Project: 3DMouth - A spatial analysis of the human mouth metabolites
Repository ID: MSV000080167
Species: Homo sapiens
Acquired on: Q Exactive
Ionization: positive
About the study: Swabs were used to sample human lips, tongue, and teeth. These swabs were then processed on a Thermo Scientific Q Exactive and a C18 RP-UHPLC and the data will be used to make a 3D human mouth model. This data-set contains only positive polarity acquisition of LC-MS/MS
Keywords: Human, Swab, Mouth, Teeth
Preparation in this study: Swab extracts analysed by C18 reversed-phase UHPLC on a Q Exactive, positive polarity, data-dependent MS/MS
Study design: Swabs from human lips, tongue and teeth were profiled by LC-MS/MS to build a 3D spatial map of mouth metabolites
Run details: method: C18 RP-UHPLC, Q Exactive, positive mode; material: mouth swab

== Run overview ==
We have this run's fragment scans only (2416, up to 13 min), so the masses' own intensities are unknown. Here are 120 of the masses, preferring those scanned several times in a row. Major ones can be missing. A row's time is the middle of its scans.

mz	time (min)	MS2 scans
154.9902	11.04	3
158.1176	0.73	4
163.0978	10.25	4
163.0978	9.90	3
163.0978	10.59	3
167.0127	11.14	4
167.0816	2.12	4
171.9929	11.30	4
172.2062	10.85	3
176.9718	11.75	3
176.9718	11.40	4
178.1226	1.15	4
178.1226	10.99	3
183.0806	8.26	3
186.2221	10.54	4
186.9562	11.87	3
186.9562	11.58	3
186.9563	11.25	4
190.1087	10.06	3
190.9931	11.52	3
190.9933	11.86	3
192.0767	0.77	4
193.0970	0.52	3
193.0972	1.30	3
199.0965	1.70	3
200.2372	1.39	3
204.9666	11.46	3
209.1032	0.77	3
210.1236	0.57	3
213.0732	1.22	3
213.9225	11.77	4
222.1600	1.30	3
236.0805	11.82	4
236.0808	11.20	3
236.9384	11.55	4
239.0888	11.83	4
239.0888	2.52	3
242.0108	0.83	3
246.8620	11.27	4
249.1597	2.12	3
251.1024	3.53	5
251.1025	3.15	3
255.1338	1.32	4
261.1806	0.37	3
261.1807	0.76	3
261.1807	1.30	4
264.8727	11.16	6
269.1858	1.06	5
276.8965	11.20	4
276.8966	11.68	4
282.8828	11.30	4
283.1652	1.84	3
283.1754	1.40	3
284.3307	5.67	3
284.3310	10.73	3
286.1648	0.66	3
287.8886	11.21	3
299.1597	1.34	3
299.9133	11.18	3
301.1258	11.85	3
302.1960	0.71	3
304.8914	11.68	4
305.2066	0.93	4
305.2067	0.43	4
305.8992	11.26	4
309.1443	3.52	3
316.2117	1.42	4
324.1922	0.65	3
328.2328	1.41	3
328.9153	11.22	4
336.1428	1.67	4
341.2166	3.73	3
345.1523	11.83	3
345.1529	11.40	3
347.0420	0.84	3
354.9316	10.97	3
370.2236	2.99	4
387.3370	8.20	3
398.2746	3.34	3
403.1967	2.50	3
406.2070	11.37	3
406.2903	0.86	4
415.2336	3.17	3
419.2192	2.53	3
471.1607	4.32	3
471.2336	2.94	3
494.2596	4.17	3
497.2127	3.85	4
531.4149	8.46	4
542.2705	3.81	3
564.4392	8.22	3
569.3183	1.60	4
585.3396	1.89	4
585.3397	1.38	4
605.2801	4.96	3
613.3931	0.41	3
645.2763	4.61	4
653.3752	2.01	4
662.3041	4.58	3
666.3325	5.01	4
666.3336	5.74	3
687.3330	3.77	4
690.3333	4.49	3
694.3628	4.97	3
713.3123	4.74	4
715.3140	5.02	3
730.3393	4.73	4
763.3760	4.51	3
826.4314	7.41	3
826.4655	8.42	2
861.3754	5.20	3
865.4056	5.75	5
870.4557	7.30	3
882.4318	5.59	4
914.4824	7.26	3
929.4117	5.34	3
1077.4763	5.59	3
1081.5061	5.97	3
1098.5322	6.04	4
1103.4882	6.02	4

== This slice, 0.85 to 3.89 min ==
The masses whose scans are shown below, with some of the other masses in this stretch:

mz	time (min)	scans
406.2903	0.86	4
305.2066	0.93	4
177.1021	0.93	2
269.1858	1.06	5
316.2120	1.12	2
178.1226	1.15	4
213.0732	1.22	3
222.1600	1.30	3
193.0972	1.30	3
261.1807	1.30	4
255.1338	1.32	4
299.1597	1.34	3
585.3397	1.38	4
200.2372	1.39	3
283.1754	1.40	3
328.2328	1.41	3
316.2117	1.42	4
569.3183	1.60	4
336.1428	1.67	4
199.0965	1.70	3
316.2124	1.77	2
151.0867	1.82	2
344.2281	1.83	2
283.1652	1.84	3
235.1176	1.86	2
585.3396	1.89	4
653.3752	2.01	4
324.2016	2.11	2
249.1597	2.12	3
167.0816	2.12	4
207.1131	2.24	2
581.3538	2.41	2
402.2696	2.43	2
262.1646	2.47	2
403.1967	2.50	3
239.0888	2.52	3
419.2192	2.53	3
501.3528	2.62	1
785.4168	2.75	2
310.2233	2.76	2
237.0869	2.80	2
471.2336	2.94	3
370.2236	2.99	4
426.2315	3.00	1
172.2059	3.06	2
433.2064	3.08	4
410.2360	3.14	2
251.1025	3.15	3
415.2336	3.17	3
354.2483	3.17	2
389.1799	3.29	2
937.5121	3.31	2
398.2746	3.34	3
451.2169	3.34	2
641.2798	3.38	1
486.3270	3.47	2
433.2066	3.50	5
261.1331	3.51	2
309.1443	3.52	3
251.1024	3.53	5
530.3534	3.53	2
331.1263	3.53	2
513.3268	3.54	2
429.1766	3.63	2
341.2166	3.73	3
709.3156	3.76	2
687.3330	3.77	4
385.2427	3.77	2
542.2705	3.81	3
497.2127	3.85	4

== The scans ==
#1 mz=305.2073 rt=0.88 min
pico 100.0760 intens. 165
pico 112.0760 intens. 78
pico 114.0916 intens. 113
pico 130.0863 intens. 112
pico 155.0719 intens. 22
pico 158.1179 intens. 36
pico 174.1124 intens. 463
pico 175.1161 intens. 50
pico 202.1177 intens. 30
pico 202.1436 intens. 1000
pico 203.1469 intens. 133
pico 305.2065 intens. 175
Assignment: Candidate ion formulas, none certain: C14H29N2O5+ 0.89. Top candidate: [M+H]+ of C14H28N2O5. Under C14H29N2O5+: peaks explained: 202.1436 C10H20NO3+, 174.1124 C8H16NO3+, 100.0760 C5H10NO+.

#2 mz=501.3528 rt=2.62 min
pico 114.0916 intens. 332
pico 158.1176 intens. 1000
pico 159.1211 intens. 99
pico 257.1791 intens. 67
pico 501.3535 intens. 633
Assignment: Candidate ion formulas, none certain: C26H49N2O7+ 0.37.

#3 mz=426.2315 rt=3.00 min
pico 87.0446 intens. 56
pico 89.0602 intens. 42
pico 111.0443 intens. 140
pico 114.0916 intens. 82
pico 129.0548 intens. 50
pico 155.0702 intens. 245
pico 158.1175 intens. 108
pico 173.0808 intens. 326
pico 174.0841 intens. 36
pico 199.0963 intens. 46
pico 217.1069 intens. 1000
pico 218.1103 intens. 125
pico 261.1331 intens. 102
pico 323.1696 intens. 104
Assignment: By mass alone: 87.0446 C4H7O2+. Candidate ion formulas, none certain: C18H36NO10+ 0.25.

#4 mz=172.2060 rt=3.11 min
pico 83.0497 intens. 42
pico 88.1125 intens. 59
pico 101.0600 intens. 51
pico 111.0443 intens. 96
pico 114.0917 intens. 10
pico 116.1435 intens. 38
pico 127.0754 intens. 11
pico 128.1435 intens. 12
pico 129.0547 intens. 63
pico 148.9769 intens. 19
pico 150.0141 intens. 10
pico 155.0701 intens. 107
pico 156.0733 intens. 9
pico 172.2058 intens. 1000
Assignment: Losses from the precursor: C4H8 to 116.1435. Ion formula probably C11H26N+. The call may need more than this one scan.

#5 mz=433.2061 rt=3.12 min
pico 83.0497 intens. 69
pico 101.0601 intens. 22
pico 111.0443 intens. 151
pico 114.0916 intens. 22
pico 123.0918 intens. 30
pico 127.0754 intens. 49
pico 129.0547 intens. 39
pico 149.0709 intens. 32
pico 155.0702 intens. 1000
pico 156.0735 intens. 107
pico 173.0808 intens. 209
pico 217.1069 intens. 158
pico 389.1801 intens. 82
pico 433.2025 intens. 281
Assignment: Fragments: 389.1801 C18H29O9+, 217.1069 C10H17O5+, 127.0754 C7H11O2+, 111.0443 C6H7O2+, 83.0497 C5H7O+. [M+H]+ of C20H32O10; best candidate, uncertain: 1,4,7,14,17,20-hexaoxacyclohexacosane-8,13,21,26-tetrone, O=C1CCCCC(=O)OCCOCCOC(=O)CCCCC(=O)OCCOCCO1. (p = 0.67). Class: Carboxylic acids and derivatives.
Possible structures for C20H32O10 [M+H]+ (probability):
  1,4,7,14,17,20-hexaoxacyclohexacosane-8,13,21,26-tetrone, O=C1CCCCC(=O)OCCOCCOC(=O)CCCCC(=O)OCCOCCO1 (0.67)
  something else (0.33)

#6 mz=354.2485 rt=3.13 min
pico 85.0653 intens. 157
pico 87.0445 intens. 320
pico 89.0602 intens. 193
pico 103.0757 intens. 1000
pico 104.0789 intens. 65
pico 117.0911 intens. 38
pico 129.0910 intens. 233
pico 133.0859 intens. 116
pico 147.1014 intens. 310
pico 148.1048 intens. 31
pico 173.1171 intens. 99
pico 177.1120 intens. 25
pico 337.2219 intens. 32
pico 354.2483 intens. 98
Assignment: Fragments: 147.1014 C7H15O3+, 103.0757 C5H11O2+, 87.0445 C4H7O2+. C16H36NO7+; most likely C16H32O7 as [M+NH4]+. No structure assigned. (p = 0.88) Class: Organooxygen compounds.

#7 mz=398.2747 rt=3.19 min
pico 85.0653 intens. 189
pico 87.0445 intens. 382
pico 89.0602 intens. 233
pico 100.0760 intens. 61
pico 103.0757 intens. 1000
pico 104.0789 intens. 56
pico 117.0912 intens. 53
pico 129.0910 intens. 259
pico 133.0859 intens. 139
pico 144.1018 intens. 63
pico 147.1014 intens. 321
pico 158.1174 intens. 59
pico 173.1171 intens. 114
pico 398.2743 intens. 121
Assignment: Fragment formulas: 147.1014 C7H15O3+, 129.0910 C7H13O2+, 103.0757 C5H11O2+, 89.0602 C4H9O2+, 87.0445 C4H7O2+, 85.0653 C5H9O+. [M+NH4]+ of C18H36O8; best candidate, uncertain: C=CCOCCOCCOCCOCCOCCOCCOCCOC. (p = 0.69). Class: Organooxygen compounds.
Possible structures for C18H36O8 [M+NH4]+ (probability):
  C=CCOCCOCCOCCOCCOCCOCCOCCOC (0.69)
  something else (0.31)

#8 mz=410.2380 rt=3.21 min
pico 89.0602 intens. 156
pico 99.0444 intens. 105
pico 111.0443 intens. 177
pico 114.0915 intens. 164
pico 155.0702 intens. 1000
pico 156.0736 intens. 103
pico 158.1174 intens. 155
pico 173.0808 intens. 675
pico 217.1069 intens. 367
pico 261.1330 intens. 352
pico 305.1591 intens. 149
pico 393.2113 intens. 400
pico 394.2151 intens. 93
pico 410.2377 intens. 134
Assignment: Losses from the precursor: NH3 to 393.2113. Peaks explained: 393.2113 C18H33O9+, 261.1330 C12H21O6+, 217.1069 C10H17O5+, 158.1174 C8H16NO2+, 111.0443 C6H7O2+, 89.0602 C4H9O2+. C18H36NO9+; most likely C18H32O9 as [M+NH4]+. No structure assigned. (p = 0.88).
Possible structures for C18H32O9 [M+NH4]+ (probability):
  O=C1CCCCC(=O)OCCOCCOCCOCCOCCOCCO1 (in silico) (0.12)
  something else (0.88)

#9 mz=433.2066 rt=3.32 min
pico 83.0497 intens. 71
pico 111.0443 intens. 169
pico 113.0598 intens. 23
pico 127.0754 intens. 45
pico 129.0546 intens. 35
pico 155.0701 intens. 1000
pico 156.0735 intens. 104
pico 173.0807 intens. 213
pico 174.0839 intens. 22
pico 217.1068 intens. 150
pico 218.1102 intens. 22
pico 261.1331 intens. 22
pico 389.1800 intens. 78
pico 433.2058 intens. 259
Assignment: Assigned ions: 389.1800 C18H29O9+, 217.1068 C10H17O5+, 111.0443 C6H7O2+, 83.0497 C5H7O+. [M+H]+ of C20H32O10; best candidate, uncertain: 1,4,7,14,17,20-hexaoxacyclohexacosane-8,13,21,26-tetrone, O=C1CCCCC(=O)OCCOCCOC(=O)CCCCC(=O)OCCOCCO1. (p = 0.67). Class: Carboxylic acids and derivatives.
Possible structures for C20H32O10 [M+H]+ (probability):
  1,4,7,14,17,20-hexaoxacyclohexacosane-8,13,21,26-tetrone, O=C1CCCCC(=O)OCCOCCOC(=O)CCCCC(=O)OCCOCCO1 (0.67)
  something else (0.33)

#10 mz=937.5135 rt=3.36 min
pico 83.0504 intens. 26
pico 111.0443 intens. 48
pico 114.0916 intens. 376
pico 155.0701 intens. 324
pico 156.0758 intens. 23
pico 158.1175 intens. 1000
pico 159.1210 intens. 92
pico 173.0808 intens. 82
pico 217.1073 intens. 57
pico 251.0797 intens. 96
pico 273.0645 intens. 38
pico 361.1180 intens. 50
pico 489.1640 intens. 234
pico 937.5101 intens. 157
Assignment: Ion formula probably C42H81O22+. Another ion of the same compound would help confirm this. Some main peaks are unassigned, so the spectrum may be mixed.

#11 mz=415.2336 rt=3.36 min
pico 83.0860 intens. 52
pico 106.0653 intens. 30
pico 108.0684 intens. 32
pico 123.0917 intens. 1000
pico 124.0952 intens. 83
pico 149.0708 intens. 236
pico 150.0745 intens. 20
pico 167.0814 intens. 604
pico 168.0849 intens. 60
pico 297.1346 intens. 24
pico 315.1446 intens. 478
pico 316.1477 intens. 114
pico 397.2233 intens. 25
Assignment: Assigned ions: 167.0814 C8H11N2O2+, 123.0917 C7H11N2+. Ion formula probably C22H31N4O4+. (p = 0.78)

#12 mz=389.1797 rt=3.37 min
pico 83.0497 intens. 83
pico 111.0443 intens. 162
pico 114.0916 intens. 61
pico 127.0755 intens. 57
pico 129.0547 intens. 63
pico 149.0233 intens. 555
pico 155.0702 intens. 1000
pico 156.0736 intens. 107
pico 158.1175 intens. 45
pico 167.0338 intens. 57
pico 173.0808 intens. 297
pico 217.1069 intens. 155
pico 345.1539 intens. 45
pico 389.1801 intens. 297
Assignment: Assigned product ions: 217.1069 C10H17O5+, 149.0233 C8H5O3+, 111.0443 C6H7O2+, 83.0497 C5H7O+. [M+H]+ of C18H28O9; best candidate, uncertain: 1,4,7,14,17-pentaoxacyclotricosane-8,13,18,23-tetrone, O=C1CCCCC(=O)OCCOC(=O)CCCCC(=O)OCCOCCO1. (p = 0.65).
Possible structures for C18H28O9 [M+H]+ (probability):
  1,4,7,14,17-pentaoxacyclotricosane-8,13,18,23-tetrone, O=C1CCCCC(=O)OCCOC(=O)CCCCC(=O)OCCOCCO1 (0.65)
  something else (0.35)

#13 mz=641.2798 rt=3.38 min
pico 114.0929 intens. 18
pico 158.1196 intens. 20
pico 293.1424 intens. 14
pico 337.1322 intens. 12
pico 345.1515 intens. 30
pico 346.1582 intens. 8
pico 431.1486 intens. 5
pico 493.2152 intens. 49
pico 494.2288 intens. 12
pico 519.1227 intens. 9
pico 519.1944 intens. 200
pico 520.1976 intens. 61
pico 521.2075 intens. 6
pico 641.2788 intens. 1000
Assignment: By mass alone: 158.1196 C8H16NO2+, 114.0929 C6H12NO+.

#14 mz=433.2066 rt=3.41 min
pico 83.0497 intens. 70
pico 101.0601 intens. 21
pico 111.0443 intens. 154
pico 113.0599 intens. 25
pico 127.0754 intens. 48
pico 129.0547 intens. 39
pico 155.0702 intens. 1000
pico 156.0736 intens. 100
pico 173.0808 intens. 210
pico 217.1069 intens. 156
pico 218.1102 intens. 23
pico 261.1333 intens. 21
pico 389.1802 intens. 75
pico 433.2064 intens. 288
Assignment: Fragments: 389.1802 C18H29O9+, 217.1069 C10H17O5+, 111.0443 C6H7O2+, 83.0497 C5H7O+. Tentatively 1,4,7,14,17,20-hexaoxacyclohexacosane-8,13,21,26-tetrone, O=C1CCCCC(=O)OCCOCCOC(=O)CCCCC(=O)OCCOCCO1 or a related isomer (C20H32O10, [M+H]+). (p = 0.52). Class: Carboxylic acids and derivatives.
Possible structures for C20H32O10 [M+H]+ (probability):
  1,4,7,14,17,20-hexaoxacyclohexacosane-8,13,21,26-tetrone, O=C1CCCCC(=O)OCCOCCOC(=O)CCCCC(=O)OCCOCCO1 (0.39)
  something else (0.61)

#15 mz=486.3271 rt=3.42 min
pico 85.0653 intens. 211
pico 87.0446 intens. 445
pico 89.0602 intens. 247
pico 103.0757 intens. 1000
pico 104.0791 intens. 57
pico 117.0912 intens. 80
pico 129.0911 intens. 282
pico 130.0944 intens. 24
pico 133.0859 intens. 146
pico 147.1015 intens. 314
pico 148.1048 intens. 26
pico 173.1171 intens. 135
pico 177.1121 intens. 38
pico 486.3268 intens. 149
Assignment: [M+NH4]+ of C22H44O10; best candidate, uncertain: C=CCOCCOCCOCCOCCOCCOCCOCCOCCOCCOC. (p = 0.61). Class: Organooxygen compounds.
Possible structures for C22H44O10 [M+NH4]+ (probability):
  C=CCOCCOCCOCCOCCOCCOCCOCCOCCOCCOC (0.61)
  something else (0.39)

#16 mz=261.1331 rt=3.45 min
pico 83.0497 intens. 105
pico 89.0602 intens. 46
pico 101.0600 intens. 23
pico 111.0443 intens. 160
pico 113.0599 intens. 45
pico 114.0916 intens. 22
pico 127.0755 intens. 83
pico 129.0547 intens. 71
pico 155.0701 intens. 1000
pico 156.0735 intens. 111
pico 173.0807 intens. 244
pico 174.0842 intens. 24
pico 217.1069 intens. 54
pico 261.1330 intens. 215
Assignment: Probably not a sample metabolite as such: magnesium adduct ion, MgC12H19N3O2+. (p = 0.65)

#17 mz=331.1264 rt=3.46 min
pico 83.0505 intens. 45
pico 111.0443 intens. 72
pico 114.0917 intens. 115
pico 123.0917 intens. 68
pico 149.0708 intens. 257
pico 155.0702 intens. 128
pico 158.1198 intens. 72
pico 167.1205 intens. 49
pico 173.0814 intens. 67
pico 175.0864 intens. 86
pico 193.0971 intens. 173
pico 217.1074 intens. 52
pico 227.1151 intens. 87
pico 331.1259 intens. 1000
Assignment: C15H20N2NaO5+; most likely C15H20N2O5 as [M+Na]+. No structure assigned. Another ion of the same compound would help confirm this. (p = 0.80)

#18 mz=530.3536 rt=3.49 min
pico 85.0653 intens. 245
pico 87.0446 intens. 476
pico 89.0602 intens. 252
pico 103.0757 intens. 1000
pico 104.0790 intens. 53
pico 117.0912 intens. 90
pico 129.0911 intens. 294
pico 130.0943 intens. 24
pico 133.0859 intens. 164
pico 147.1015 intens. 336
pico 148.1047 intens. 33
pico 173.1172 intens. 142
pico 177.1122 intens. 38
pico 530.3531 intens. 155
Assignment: Assigned ions: 147.1015 C7H15O3+, 129.0911 C7H13O2+, 103.0757 C5H11O2+, 89.0602 C4H9O2+, 87.0446 C4H7O2+, 85.0653 C5H9O+. [M+NH4]+ of C24H48O11; best candidate, uncertain: C=CCOCCOCCOCCOCCOCCOCCOCCOCCOCCOCCOC. (p = 0.53). Class: Organooxygen compounds.
Possible structures for C24H48O11 [M+NH4]+ (probability):
  C=CCOCCOCCOCCOCCOCCOCCOCCOCCOCCOCCOC (0.53)
  C=COCCCOCCOCCOCCOCCOCCOCCOCCOCCOCCOC (0.03)
  something else (0.44)

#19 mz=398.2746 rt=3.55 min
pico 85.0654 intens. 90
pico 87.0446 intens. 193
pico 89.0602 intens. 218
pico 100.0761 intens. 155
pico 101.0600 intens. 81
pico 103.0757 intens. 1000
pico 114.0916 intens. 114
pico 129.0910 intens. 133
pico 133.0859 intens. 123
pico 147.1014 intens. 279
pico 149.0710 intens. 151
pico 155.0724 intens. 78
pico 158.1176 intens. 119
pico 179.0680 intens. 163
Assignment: Peaks explained: 147.1014 C7H15O3+, 103.0757 C5H11O2+, 89.0602 C4H9O2+. [M+NH4]+ of C18H36O8; best candidate, uncertain: C=CCOCCOCCOCCOCCOCCOCCOCCOC. (p = 0.63). Class: Organooxygen compounds.
Possible structures for C18H36O8 [M+NH4]+ (probability):
  C=CCOCCOCCOCCOCCOCCOCCOCCOC (0.63)
  something else (0.37)

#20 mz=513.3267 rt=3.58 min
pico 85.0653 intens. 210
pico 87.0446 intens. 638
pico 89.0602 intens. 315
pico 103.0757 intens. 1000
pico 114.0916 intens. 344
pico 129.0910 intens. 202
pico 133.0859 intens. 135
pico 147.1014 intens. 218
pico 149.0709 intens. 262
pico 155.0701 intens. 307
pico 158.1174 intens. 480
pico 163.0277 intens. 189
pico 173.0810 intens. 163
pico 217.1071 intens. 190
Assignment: Appears at about the same time as scan 18, and the two masses fit one molecule, C24H48O11, as [M+NH4]+ there and [M+H]+ here. The ion is then C24H49O11+.
Possible structures for C24H48O11 [M+H]+ (probability):
  C=CCOCCOCCOCCOCCOCCOCCOCCOCCOCCOCCOC (0.14)
  something else (0.86)

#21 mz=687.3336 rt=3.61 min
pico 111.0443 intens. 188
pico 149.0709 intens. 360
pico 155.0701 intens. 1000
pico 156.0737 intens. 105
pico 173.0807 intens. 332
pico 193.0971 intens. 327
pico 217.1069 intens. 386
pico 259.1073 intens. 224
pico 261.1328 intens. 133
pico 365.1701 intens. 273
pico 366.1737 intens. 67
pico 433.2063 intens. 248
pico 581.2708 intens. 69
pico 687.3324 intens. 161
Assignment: Ion formula probably C32H51N2O14+. (p = 0.85)

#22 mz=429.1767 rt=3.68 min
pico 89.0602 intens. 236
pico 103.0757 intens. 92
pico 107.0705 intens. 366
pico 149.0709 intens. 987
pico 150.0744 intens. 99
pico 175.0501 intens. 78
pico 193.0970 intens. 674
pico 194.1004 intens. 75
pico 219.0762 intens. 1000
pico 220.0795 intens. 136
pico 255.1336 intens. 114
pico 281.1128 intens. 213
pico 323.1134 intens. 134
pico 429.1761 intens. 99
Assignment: Fragments: 219.0762 C11H11N2O3+, 193.0970 C10H13N2O2+, 149.0709 C8H9N2O+. Ion formula probably C21H25N4O6+. (p = 0.56).
Possible structures for C21H24N4O6 [M+H]+ (probability):
  Cc1ccc(NC(=O)Nc2ccc(C)c(NC(=O)OCCOCCO)c2)cc1N=C=O (in silico) (0.14)
  something else (0.86)

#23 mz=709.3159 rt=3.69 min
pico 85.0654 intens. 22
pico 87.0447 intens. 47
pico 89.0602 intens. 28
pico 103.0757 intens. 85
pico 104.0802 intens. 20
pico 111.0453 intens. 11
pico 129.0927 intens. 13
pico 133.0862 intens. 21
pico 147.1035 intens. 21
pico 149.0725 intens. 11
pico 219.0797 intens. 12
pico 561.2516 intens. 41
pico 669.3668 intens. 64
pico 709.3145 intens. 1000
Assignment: Ion formula probably C32H50N2NaO14+. Another ion of the same compound would help confirm this. (p = 0.83)

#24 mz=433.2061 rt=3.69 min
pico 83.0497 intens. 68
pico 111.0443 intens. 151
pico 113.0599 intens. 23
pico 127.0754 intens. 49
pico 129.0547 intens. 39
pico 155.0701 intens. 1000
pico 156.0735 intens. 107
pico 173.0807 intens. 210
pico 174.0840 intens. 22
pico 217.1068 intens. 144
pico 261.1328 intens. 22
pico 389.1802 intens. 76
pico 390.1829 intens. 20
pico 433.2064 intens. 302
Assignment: Peaks explained: 389.1802 C18H29O9+, 217.1068 C10H17O5+, 111.0443 C6H7O2+, 83.0497 C5H7O+. [M+H]+ of C20H32O10; best candidate, uncertain: 1,4,7,14,17,20-hexaoxacyclohexacosane-8,13,21,26-tetrone, O=C1CCCCC(=O)OCCOCCOC(=O)CCCCC(=O)OCCOCCO1. (p = 0.67). Class: Carboxylic acids and derivatives.
Possible structures for C20H32O10 [M+H]+ (probability):
  1,4,7,14,17,20-hexaoxacyclohexacosane-8,13,21,26-tetrone, O=C1CCCCC(=O)OCCOCCOC(=O)CCCCC(=O)OCCOCCO1 (0.67)
  something else (0.33)

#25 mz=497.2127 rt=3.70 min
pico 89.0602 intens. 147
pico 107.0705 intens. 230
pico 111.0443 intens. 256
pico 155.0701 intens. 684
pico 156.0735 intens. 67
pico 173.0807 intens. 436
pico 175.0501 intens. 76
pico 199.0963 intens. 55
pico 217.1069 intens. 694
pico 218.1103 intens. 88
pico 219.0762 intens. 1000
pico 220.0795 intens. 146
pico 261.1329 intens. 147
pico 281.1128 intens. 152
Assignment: Probably not a sample metabolite as such: magnesium adduct ion, MgC17H37N4O9S+. (p = 0.82)

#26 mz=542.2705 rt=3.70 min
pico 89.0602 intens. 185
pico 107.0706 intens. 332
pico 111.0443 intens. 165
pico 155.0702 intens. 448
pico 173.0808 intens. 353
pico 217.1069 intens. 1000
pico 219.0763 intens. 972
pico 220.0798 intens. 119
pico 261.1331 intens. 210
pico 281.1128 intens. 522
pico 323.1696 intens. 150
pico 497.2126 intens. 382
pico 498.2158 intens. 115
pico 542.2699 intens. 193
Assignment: Losses from the precursor: C2H7N to 497.2126. By mass alone: 107.0706 C4H11O3+, 89.0602 C4H9O2+.

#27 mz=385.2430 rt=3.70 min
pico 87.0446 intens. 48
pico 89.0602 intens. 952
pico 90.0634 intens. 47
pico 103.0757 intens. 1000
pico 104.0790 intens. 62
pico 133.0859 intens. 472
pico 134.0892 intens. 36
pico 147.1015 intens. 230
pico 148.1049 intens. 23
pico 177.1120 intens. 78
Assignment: Assigned product ions: 177.1120 C8H17O4+, 147.1015 C7H15O3+, 133.0859 C6H13O3+, 103.0757 C5H11O2+, 89.0602 C4H9O2+, 87.0446 C4H7O2+. [M+H]+ of C17H36O9; best candidate, uncertain: COCCOCCOCCOCCOCCOCCOCCOCCO. (p = 0.53). Class: Organooxygen compounds.
Possible structures for C17H36O9 [M+H]+ (probability):
  COCCOCCOCCOCCOCCOCCOCCOCCO (0.53)
  something else (0.47)

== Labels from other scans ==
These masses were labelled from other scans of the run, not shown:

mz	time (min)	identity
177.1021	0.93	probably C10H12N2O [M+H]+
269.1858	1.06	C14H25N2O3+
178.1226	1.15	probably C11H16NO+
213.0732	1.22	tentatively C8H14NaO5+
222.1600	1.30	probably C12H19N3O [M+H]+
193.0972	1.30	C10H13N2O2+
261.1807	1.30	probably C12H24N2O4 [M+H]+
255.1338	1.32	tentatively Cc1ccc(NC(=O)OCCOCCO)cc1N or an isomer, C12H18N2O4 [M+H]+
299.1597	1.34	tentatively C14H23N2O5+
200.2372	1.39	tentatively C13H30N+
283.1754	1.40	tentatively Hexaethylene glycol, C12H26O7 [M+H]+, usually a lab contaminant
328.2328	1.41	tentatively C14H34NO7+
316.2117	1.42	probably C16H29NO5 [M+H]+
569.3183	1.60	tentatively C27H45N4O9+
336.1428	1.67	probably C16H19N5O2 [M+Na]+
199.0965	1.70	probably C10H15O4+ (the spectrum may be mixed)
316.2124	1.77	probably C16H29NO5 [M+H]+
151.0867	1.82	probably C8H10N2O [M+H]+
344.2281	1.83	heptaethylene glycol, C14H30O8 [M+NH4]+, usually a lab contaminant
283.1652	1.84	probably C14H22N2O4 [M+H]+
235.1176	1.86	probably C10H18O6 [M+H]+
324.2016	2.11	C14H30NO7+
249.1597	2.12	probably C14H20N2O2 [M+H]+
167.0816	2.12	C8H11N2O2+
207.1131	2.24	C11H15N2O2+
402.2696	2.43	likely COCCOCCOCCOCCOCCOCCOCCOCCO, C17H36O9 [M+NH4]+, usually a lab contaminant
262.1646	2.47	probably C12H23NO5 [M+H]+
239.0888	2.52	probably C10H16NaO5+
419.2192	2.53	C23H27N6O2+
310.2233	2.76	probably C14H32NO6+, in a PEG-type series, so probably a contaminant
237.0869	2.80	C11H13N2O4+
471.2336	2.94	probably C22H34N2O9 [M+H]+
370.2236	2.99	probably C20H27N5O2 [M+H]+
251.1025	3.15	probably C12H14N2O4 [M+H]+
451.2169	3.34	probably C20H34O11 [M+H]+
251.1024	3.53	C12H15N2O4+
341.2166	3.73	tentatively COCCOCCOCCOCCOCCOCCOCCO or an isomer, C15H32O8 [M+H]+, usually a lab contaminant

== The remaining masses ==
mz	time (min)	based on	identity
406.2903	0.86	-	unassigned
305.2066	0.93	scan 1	unassigned
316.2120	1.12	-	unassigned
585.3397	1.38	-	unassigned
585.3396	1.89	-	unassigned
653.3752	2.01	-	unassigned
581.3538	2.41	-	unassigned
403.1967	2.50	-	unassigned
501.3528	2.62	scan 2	unassigned
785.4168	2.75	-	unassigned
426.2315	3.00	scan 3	unassigned
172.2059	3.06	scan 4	tentatively C11H26N+
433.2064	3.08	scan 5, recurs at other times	tentatively 1,4,7,14,17,20-hexaoxacyclohexacosane-8,13,21,26-tetrone, C20H32O10 [M+H]+, usually a lab contaminant (perhaps background, or a peak's tail)
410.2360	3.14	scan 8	probably C18H32O9 [M+NH4]+
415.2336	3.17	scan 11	tentatively C22H31N4O4+
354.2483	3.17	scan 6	probably C16H32O7 [M+NH4]+, in a PEG-type series, so probably a contaminant
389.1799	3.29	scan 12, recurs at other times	tentatively 1,4,7,14,17-pentaoxacyclotricosane-8,13,18,23-tetrone, C18H28O9 [M+H]+, usually a lab contaminant (perhaps background, or a peak's tail)
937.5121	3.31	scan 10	tentatively C42H81O22+ (the spectrum may be mixed)
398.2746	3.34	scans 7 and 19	tentatively C=CCOCCOCCOCCOCCOCCOCCOCCOC, C18H36O8 [M+NH4]+, usually a lab contaminant
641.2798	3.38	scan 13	unassigned
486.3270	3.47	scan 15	tentatively C=CCOCCOCCOCCOCCOCCOCCOCCOCCOCCOC, C22H44O10 [M+NH4]+, usually a lab contaminant
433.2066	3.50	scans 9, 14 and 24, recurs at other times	tentatively 1,4,7,14,17,20-hexaoxacyclohexacosane-8,13,21,26-tetrone, C20H32O10 [M+H]+, usually a lab contaminant (perhaps background, or a peak's tail)
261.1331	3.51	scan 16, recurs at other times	probably a magnesium adduct ion (perhaps background, or a peak's tail)
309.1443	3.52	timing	probably [M+H]+ of the molecule that gives 331.1263 (C15H20N2O5)
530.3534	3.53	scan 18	tentatively C=CCOCCOCCOCCOCCOCCOCCOCCOCCOCCOCCOC, C24H48O11 [M+NH4]+, usually a lab contaminant
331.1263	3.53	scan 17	probably C15H20N2O5 [M+Na]+
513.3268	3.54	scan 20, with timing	probably [M+H]+ of the molecule that gives 530.3534 (tentatively C=CCOCCOCCOCCOCCOCCOCCOCCOCCOCCOCCOC), usually a lab contaminant
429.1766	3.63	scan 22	tentatively C21H25N4O6+
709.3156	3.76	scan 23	tentatively C32H50N2NaO14+
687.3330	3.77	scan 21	tentatively C32H51N2O14+
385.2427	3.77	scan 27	tentatively COCCOCCOCCOCCOCCOCCOCCOCCO, C17H36O9 [M+H]+, usually a lab contaminant
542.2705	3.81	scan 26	unassigned
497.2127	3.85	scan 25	probably a magnesium adduct ion

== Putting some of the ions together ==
- At 3.53 min, 2 masses probably come from one molecule, tentatively C=CCOCCOCCOCCOCCOCCOCCOCCOCCOCCOCCOC (C24H48O11), usually a lab contaminant: 530.3534 [M+NH4]+ and 513.3268 [M+H]+.
- At 3.53 min, 2 masses probably come from one molecule, C15H20N2O5: 331.1263 [M+Na]+ and 309.1443 [M+H]+.